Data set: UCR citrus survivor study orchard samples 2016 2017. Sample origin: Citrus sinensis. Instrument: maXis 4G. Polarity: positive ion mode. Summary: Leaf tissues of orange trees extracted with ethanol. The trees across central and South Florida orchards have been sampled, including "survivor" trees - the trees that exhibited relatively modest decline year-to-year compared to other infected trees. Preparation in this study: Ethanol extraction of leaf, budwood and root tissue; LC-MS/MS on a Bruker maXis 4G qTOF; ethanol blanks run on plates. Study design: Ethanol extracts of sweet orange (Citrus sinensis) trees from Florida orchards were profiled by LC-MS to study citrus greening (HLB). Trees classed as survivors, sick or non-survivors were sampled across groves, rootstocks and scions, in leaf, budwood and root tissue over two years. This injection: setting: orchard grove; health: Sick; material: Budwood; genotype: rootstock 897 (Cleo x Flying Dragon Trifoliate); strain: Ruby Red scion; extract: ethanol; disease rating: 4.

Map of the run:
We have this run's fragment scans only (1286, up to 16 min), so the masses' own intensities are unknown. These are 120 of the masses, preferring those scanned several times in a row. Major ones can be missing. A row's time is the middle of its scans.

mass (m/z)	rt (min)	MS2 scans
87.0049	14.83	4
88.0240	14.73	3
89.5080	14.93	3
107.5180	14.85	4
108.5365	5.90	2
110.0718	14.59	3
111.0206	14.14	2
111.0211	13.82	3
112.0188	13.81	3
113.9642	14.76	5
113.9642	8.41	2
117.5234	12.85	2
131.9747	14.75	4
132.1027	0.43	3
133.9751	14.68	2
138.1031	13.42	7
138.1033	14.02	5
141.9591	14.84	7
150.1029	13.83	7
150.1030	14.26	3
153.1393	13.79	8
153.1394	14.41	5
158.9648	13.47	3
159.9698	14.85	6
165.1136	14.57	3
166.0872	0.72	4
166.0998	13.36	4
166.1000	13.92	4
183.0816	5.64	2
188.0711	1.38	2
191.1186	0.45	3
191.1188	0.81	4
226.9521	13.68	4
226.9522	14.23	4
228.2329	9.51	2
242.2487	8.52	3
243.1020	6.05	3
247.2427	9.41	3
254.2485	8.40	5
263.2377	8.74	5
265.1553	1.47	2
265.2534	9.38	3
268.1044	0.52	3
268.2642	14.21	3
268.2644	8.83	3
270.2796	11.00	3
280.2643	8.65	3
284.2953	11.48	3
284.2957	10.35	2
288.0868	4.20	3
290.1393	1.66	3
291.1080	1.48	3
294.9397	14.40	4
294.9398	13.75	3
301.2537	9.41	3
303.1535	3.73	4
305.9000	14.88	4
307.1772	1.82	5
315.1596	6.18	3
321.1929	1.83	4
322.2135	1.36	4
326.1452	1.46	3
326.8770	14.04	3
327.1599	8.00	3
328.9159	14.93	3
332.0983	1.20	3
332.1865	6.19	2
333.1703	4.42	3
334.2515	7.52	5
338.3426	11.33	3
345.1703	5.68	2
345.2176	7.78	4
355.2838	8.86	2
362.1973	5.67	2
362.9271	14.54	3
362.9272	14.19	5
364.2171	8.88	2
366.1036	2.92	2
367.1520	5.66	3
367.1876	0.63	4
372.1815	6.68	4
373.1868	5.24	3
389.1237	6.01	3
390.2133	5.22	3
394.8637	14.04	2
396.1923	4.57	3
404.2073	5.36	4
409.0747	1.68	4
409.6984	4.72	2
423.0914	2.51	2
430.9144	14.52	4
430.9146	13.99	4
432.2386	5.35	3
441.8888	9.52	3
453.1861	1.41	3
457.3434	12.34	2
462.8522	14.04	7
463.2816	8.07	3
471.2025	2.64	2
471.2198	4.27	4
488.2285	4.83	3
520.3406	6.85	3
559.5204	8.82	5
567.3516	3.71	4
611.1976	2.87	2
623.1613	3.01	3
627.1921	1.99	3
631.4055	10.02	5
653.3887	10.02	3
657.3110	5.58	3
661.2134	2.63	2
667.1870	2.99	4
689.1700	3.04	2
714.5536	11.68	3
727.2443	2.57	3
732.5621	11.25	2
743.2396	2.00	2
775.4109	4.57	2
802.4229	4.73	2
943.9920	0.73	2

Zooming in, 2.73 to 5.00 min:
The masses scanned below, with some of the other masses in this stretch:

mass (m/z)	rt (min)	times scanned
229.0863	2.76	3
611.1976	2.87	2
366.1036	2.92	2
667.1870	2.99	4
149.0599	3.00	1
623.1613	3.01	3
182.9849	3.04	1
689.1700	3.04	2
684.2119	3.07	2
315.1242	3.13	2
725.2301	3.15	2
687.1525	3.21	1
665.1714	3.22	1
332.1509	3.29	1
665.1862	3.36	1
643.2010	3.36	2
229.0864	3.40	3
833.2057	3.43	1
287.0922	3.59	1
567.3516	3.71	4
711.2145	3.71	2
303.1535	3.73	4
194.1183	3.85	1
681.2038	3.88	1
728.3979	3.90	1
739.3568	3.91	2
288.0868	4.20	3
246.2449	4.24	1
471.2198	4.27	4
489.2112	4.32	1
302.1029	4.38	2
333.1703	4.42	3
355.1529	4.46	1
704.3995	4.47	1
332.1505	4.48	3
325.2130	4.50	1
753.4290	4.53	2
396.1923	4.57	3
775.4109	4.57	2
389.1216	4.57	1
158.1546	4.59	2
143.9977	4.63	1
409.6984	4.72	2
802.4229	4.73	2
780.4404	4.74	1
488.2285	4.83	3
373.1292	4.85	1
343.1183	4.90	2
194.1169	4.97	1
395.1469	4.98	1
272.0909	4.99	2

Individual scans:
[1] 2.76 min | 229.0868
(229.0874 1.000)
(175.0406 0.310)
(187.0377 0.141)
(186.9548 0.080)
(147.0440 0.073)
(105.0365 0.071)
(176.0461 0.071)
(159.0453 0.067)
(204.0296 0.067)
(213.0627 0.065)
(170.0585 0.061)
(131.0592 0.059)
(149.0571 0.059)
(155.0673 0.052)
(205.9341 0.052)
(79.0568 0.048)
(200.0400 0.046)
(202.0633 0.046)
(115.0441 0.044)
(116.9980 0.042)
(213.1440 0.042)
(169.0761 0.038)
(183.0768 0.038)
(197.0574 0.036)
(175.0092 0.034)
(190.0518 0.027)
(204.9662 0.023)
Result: Tentative composition C14H13O3+.

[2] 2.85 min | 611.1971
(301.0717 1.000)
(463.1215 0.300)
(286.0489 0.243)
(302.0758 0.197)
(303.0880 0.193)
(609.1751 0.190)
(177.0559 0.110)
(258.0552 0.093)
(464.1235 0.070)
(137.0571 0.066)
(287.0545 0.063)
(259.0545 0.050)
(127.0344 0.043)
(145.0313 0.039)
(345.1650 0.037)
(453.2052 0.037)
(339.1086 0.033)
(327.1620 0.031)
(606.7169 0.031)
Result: Tentative composition C28H35O15+. (p = 0.87).
Fragment ions: 463.1215 C22H23O11+ | 303.0880 C16H15O6+ | 301.0717 C16H13O6+ | 177.0559 C10H9O3+

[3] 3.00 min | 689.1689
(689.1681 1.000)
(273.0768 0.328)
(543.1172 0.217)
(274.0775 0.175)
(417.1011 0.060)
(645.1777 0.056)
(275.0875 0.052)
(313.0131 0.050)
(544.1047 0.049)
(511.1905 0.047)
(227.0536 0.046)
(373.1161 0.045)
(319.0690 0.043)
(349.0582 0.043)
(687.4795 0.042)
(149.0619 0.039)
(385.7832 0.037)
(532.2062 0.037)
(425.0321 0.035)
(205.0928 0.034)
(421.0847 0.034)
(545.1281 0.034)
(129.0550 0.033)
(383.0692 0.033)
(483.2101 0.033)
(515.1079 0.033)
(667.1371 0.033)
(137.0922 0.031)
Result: Tentative composition C30H34NaO17+. (p = 0.82).
Fragment ions: 689.1681 precursor | 645.1777 C29H34NaO15+ | 543.1172 C26H23O13+ | 511.1905 C26H32NaO9+ | 421.0847 C12H21O16+ | 349.0582 C9H17O14+ | 273.0768 C15H13O5+ | 137.0922 C7H14NaO+ | 129.0550 C6H9O3+

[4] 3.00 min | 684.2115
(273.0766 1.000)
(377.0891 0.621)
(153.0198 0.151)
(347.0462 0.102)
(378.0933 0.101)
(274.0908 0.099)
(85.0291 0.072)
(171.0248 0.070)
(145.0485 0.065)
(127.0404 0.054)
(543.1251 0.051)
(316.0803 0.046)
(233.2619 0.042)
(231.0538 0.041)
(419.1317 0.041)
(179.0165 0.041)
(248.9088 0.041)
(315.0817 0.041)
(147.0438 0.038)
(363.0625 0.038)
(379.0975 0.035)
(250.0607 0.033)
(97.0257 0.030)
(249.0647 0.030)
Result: Ion C30H38NO17+, likely [M+NH4]+ of C30H34O17; structure open. (p = 0.79).
Ranked candidates for C30H34O17 [M+NH4]+: 0.11 6''-O-Malonylnaringin, CC1OC(OC2C(Oc3cc(O)c4c(c3)OC(c3ccc(O)cc3)CC4=O)OC(COC(=O)CC(=O)O)C(O)C2O)C(O)C(O)C1O | 0.04 CC1OC(Oc2ccc(C3CC(=O)c4c(O)cc(OC5OC(COC(=O)CC(=O)O)C(O)C(O)C5O)cc4O3)cc2)C(O)C(O)C1O (in silico) | 0.85 other
Fragment ions: 419.1317 C21H23O9+ | 316.0803 C16H14NO6+ | 274.0908 C11H16NO7+ | 273.0766 C15H13O5+ | 145.0485 C6H9O4+ | 85.0291 C4H5O2+

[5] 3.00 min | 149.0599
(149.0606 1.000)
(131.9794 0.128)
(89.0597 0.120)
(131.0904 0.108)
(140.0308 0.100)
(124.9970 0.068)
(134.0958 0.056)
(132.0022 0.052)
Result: Ion C9H9O2+, likely [M+H]+ of C9H8O2; structure open.

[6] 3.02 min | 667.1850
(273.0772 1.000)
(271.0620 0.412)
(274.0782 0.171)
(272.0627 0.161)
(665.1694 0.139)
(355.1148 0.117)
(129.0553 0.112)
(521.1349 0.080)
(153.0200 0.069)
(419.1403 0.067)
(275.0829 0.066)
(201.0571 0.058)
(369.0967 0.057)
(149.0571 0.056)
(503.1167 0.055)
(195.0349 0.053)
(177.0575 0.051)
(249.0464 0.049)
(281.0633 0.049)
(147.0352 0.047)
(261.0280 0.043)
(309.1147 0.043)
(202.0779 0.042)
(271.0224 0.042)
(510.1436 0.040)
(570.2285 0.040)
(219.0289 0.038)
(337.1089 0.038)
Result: Appears at about the same time as scan 4, and together they fit one molecule, C30H34O17, as [M+NH4]+ there and [M+H]+ here. So this ion is probably C30H35O17+.
Ranked candidates for C30H34O17 [M+H]+: 0.10 6''-O-Malonylnaringin, CC1OC(OC2C(Oc3cc(O)c4c(c3)OC(c3ccc(O)cc3)CC4=O)OC(COC(=O)CC(=O)O)C(O)C2O)C(O)C(O)C1O | 0.04 COC(=O)CC(=O)OCC1OC(OC2=Cc3c(O)cc(O)cc3OC2c2ccc(O)cc2)C(OC2OCC(O)C(O)C2O)C(O)C1O | 0.86 other
Fragment ions: 503.1167 C24H23O12+ | 419.1403 C14H27O14+ | 369.0967 C20H17O7+ | 355.1148 C20H19O6+ | 281.0633 C13H13O7+ | 273.0772 C15H13O5+ | 271.0620 C15H11O5+ | 129.0553 C6H9O3+

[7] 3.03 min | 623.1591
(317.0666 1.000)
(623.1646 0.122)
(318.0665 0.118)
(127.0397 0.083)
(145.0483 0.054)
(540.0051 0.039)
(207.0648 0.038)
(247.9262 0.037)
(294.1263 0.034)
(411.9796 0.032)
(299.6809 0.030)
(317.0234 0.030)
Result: Tentatively COc1cc(-c2oc3cc(O)cc(O)c3c(=O)c2OC2OC(COC(=O)CC(C)(O)CC(=O)O)C(O)C(O)C2O)ccc1O or a related isomer (C28H30O16, [M+H]+). (p = 0.53).
Fragment ions: 623.1646 precursor | 317.0666 C16H13O7+ | 145.0483 C6H9O4+ | 127.0397 C6H7O3+

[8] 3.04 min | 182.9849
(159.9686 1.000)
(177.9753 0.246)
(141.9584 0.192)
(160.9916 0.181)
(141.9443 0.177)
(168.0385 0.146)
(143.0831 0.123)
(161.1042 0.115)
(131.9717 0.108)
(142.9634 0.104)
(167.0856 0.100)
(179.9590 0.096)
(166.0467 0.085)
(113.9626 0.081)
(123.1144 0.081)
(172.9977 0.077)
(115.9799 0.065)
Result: Reads as inorganic or metal-containing ion. This scan alone may not settle the call. (p = 0.78)

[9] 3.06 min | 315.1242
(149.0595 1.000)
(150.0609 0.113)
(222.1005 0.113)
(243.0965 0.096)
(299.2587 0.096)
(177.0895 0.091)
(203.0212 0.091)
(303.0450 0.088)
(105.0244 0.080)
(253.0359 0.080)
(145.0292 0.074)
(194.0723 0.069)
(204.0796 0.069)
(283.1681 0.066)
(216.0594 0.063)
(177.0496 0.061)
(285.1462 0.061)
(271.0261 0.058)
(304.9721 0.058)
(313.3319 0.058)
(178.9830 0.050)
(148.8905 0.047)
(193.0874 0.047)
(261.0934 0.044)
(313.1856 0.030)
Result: Tentative composition C18H19O5+. This scan alone may not settle the call. (p = 0.82).
Fragment ions: 177.0895 C11H13O2+ | 149.0595 C9H9O2+ | 145.0292 C9H5O2+

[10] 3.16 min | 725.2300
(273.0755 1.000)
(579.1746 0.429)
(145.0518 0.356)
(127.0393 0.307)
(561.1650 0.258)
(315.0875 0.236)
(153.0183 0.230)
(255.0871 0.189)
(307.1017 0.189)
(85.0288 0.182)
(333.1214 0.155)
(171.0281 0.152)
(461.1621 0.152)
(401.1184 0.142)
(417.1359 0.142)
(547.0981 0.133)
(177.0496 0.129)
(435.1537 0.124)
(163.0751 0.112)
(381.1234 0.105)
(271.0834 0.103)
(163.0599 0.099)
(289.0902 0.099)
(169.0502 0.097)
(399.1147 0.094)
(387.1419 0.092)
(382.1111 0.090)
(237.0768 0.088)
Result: Tentatively Melitidin, CC1OC(OC2C(Oc3cc(O)c4c(c3)OC(c3ccc(O)cc3)CC4=O)OC(COC(=O)CC(C)(O)CC(=O)O)C(O)C2O)C(O)C(O)C1O or a related isomer (C33H40O18, [M+H]+). (p = 0.52).
Fragment ions: 579.1746 C27H31O14+ | 561.1650 C20H33O18+ | 461.1621 C20H29O12+ | 417.1359 C18H25O11+ | 399.1147 C14H23O13+ | 387.1419 C21H23O7+ | 315.0875 C17H15O6+ | 307.1017 C12H19O9+ | 289.0902 C12H17O8+ | 273.0755 C15H13O5+ | 255.0871 C12H15O6+ | 237.0768 C12H13O5+ | 171.0281 C7H7O5+ | 169.0502 C8H9O4+ | 163.0751 C10H11O2+ | 163.0599 C6H11O5+ | 153.0183 C7H5O4+ | 127.0393 C6H7O3+ | 85.0288 C4H5O2+

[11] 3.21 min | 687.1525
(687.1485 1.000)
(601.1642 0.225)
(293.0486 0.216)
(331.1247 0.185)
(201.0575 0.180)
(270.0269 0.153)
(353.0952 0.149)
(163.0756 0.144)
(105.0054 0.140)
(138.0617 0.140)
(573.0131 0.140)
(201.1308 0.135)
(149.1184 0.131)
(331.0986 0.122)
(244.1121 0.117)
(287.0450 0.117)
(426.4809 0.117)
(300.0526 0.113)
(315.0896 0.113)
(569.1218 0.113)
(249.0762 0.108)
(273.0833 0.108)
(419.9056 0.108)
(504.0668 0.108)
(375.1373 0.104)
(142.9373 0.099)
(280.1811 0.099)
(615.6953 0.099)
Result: The ion is C30H32NaO17+. This scan alone may not settle the call. (p = 0.94).
Fragment ions: 687.1485 precursor | 573.0131 C22H14NaO17+ | 569.1218 C26H26NaO13+ | 331.1247 C11H23O11+ | 315.0896 C10H19O11+ | 273.0833 C8H17O10+ | 249.0762 C13H13O5+ | 163.0756 C10H11O2+ | 149.1184 C7H17O3+

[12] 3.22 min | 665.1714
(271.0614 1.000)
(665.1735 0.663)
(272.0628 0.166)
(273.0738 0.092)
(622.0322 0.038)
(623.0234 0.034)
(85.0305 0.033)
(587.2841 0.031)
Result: Ion C30H33O17+, likely [M+H]+ of C30H32O17; structure open. (p = 0.87).
Ranked candidates for C30H32O17 [M+H]+: 0.45 Apigenin 7-(6''-malonylneohesperidoside), CC1OC(OC2C(Oc3cc(O)c4c(=O)cc(-c5ccc(O)cc5)oc4c3)OC(COC(=O)CC(=O)O)C(O)C2O)C(O)C(O)C1O | 0.55 other
Fragment ions: 665.1735 precursor | 273.0738 C15H13O5+ | 271.0614 C15H11O5+

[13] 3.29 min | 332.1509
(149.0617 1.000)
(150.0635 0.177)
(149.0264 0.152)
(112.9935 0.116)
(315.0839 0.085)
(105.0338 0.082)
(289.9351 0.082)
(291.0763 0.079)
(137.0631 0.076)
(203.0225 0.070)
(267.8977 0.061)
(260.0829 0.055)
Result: The ion is C18H22NO5+. This scan alone may not settle the call. Some main peaks are unassigned, so the spectrum may be mixed.

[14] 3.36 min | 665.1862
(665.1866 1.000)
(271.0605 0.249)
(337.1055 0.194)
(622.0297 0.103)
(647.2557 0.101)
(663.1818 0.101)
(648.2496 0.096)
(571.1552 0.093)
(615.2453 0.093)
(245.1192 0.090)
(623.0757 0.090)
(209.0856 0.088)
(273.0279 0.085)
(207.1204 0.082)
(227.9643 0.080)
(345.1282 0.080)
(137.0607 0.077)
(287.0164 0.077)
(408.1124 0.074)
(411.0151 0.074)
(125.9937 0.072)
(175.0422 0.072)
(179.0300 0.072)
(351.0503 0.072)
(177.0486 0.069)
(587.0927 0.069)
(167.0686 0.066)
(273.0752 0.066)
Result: The ion is C32H34NaO14+. This ion alone may not settle the call.

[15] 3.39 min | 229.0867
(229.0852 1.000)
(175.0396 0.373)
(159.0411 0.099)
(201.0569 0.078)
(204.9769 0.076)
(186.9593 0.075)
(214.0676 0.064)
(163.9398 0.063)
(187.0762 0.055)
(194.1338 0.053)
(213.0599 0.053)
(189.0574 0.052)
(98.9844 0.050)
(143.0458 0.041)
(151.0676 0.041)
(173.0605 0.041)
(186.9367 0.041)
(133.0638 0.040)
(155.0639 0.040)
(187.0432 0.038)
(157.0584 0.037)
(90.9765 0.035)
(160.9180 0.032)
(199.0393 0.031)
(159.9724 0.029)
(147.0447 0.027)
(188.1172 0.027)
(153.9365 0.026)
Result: Ion C14H13O3+, likely [M+H]+ of C14H12O3; structure open.

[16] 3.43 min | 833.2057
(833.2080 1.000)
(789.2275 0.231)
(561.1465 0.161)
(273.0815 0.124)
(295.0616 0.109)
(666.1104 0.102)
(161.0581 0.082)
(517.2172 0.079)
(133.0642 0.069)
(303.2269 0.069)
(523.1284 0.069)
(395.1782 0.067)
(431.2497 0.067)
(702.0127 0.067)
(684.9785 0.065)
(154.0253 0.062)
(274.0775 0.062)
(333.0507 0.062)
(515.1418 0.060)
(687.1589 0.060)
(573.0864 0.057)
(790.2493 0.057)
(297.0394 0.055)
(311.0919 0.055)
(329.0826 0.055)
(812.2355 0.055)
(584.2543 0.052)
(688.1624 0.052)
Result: Tentative composition C36H42NaO21+. This ion alone may not settle the call. (p = 0.54).
Fragment ions: 833.2080 precursor | 687.1589 C32H31O17+ | 303.2269 C18H32NaO2+ | 297.0394 C16H9O6+ | 273.0815 C8H17O10+ | 133.0642 C9H9O+

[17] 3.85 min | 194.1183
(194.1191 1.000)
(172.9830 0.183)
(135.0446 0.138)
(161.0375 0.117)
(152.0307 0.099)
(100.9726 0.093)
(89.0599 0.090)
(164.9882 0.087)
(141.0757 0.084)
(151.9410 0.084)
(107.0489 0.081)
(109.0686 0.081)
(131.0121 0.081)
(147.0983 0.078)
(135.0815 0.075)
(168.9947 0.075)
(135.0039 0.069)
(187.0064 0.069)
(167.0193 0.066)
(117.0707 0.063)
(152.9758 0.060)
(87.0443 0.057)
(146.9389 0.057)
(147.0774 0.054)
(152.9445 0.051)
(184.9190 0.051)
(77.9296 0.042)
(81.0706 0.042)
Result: Tentative composition C11H16NO2+.

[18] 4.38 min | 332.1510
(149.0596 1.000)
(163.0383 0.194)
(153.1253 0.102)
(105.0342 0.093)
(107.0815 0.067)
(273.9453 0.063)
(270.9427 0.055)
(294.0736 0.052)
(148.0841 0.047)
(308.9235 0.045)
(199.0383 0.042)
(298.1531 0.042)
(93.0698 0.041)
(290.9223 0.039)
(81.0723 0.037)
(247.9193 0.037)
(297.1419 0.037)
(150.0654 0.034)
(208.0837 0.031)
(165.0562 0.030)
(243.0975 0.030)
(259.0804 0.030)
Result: Tentative composition C18H22NO5+. (p = 0.57).
Fragment ions: 199.0383 C12H7O3+ | 163.0383 C9H7O3+ | 149.0596 C9H9O2+ | 105.0342 C7H5O+ | 93.0698 C7H9+

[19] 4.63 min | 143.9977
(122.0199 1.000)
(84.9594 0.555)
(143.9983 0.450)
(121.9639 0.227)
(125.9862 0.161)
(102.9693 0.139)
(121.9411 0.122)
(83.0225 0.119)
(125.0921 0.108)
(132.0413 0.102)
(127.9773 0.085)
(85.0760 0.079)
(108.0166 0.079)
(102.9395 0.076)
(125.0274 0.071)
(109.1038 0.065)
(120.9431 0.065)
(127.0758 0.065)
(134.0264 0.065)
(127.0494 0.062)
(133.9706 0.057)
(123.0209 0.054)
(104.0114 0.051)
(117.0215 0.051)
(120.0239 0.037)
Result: Tentative composition C3H8Cl2NO+. This ion alone may not settle the call.

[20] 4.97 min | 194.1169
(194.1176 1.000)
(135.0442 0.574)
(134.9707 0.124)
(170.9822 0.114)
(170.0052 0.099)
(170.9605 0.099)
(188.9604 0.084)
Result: Tentative composition C11H16NO2+. (p = 0.81).
Fragment ions: 194.1176 precursor | 135.0442 C8H7O2+

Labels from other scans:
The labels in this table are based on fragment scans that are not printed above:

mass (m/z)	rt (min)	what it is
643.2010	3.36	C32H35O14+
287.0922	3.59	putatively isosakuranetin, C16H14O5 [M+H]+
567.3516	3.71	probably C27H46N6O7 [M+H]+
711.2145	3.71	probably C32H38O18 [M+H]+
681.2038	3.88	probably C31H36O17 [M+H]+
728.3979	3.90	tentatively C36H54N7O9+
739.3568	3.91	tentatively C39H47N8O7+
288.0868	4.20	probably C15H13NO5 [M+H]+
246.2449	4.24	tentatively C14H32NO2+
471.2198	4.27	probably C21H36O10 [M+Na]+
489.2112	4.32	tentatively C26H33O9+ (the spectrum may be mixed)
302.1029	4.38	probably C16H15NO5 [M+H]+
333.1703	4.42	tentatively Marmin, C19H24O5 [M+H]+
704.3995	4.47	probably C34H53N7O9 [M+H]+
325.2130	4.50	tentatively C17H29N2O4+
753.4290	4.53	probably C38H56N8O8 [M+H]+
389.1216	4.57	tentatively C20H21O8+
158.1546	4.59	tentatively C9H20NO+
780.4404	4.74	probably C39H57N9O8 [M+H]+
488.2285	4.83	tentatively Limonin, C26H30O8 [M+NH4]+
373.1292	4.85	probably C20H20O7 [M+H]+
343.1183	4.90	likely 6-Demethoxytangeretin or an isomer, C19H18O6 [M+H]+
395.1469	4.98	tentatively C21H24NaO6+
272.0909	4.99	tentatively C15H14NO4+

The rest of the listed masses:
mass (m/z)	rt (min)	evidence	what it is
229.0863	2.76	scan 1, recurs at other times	tentatively C14H13O3+ (perhaps background, or a peak's tail)
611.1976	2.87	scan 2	tentatively C28H35O15+
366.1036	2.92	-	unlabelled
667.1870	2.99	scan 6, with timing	probably [M+H]+ of the molecule that gives 684.2119 (C30H34O17)
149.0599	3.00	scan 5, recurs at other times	probably C9H8O2 [M+H]+ (perhaps background, or a peak's tail)
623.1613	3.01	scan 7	tentatively COc1cc(-c2oc3cc(O)cc(O)c3c(=O)c2OC2OC(COC(=O)CC(C)(O)CC(=O)O)C(O)C(O)C2O)ccc1O or an isomer, C28H30O16 [M+H]+
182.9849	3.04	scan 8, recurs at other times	probably an inorganic or metal-containing ion (perhaps background, or a peak's tail)
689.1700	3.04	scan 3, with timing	probably [M+Na]+ of the molecule that gives 684.2119 (C30H34O17)
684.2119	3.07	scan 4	probably C30H34O17 [M+NH4]+
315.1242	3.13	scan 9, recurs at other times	tentatively C18H19O5+ (perhaps background, or a peak's tail)
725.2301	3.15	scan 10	tentatively Melitidin or an isomer, C33H40O18 [M+H]+
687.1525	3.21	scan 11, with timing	probably [M+Na]+ of the molecule that gives 665.1714 (C30H32O17)
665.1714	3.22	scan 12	probably C30H32O17 [M+H]+
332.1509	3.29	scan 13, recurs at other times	probably C18H22NO5+ (the spectrum may be mixed) (perhaps background, or a peak's tail)
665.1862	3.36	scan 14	probably C32H34NaO14+
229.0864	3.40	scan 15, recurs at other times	probably C14H12O3 [M+H]+ (perhaps background, or a peak's tail)
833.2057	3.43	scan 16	tentatively C36H42NaO21+
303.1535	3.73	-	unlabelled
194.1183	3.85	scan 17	tentatively C11H16NO2+
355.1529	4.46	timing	probably [M+Na]+ of the molecule that gives 333.1703 (tentatively Marmin)
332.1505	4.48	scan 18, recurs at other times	tentatively C18H22NO5+ (perhaps background, or a peak's tail)
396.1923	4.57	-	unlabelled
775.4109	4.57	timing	probably [M+Na]+ of the molecule that gives 753.4290 (C38H56N8O8)
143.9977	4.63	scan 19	tentatively C3H8Cl2NO+
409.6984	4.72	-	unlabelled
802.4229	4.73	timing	probably [M+Na]+ of the molecule that gives 780.4404 (C39H57N9O8)
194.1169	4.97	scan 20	tentatively C11H16NO2+

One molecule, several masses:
- At 3.07 min, 3 masses probably come from one molecule, C30H34O17: 684.2119 [M+NH4]+, 667.1870 [M+H]+ and 689.1700 [M+Na]+.
- At 3.22 min, 2 masses probably come from one molecule, C30H32O17: 665.1714 [M+H]+ and 687.1525 [M+Na]+.
- At 4.42 min, 2 masses probably come from one molecule, tentatively Marmin (C19H24O5): 333.1703 [M+H]+ and 355.1529 [M+Na]+.
- At 4.53 min, 2 masses probably come from one molecule, C38H56N8O8: 753.4290 [M+H]+ and 775.4109 [M+Na]+.
- At 4.74 min, 2 masses probably come from one molecule, C39H57N9O8: 780.4404 [M+H]+ and 802.4229 [M+Na]+.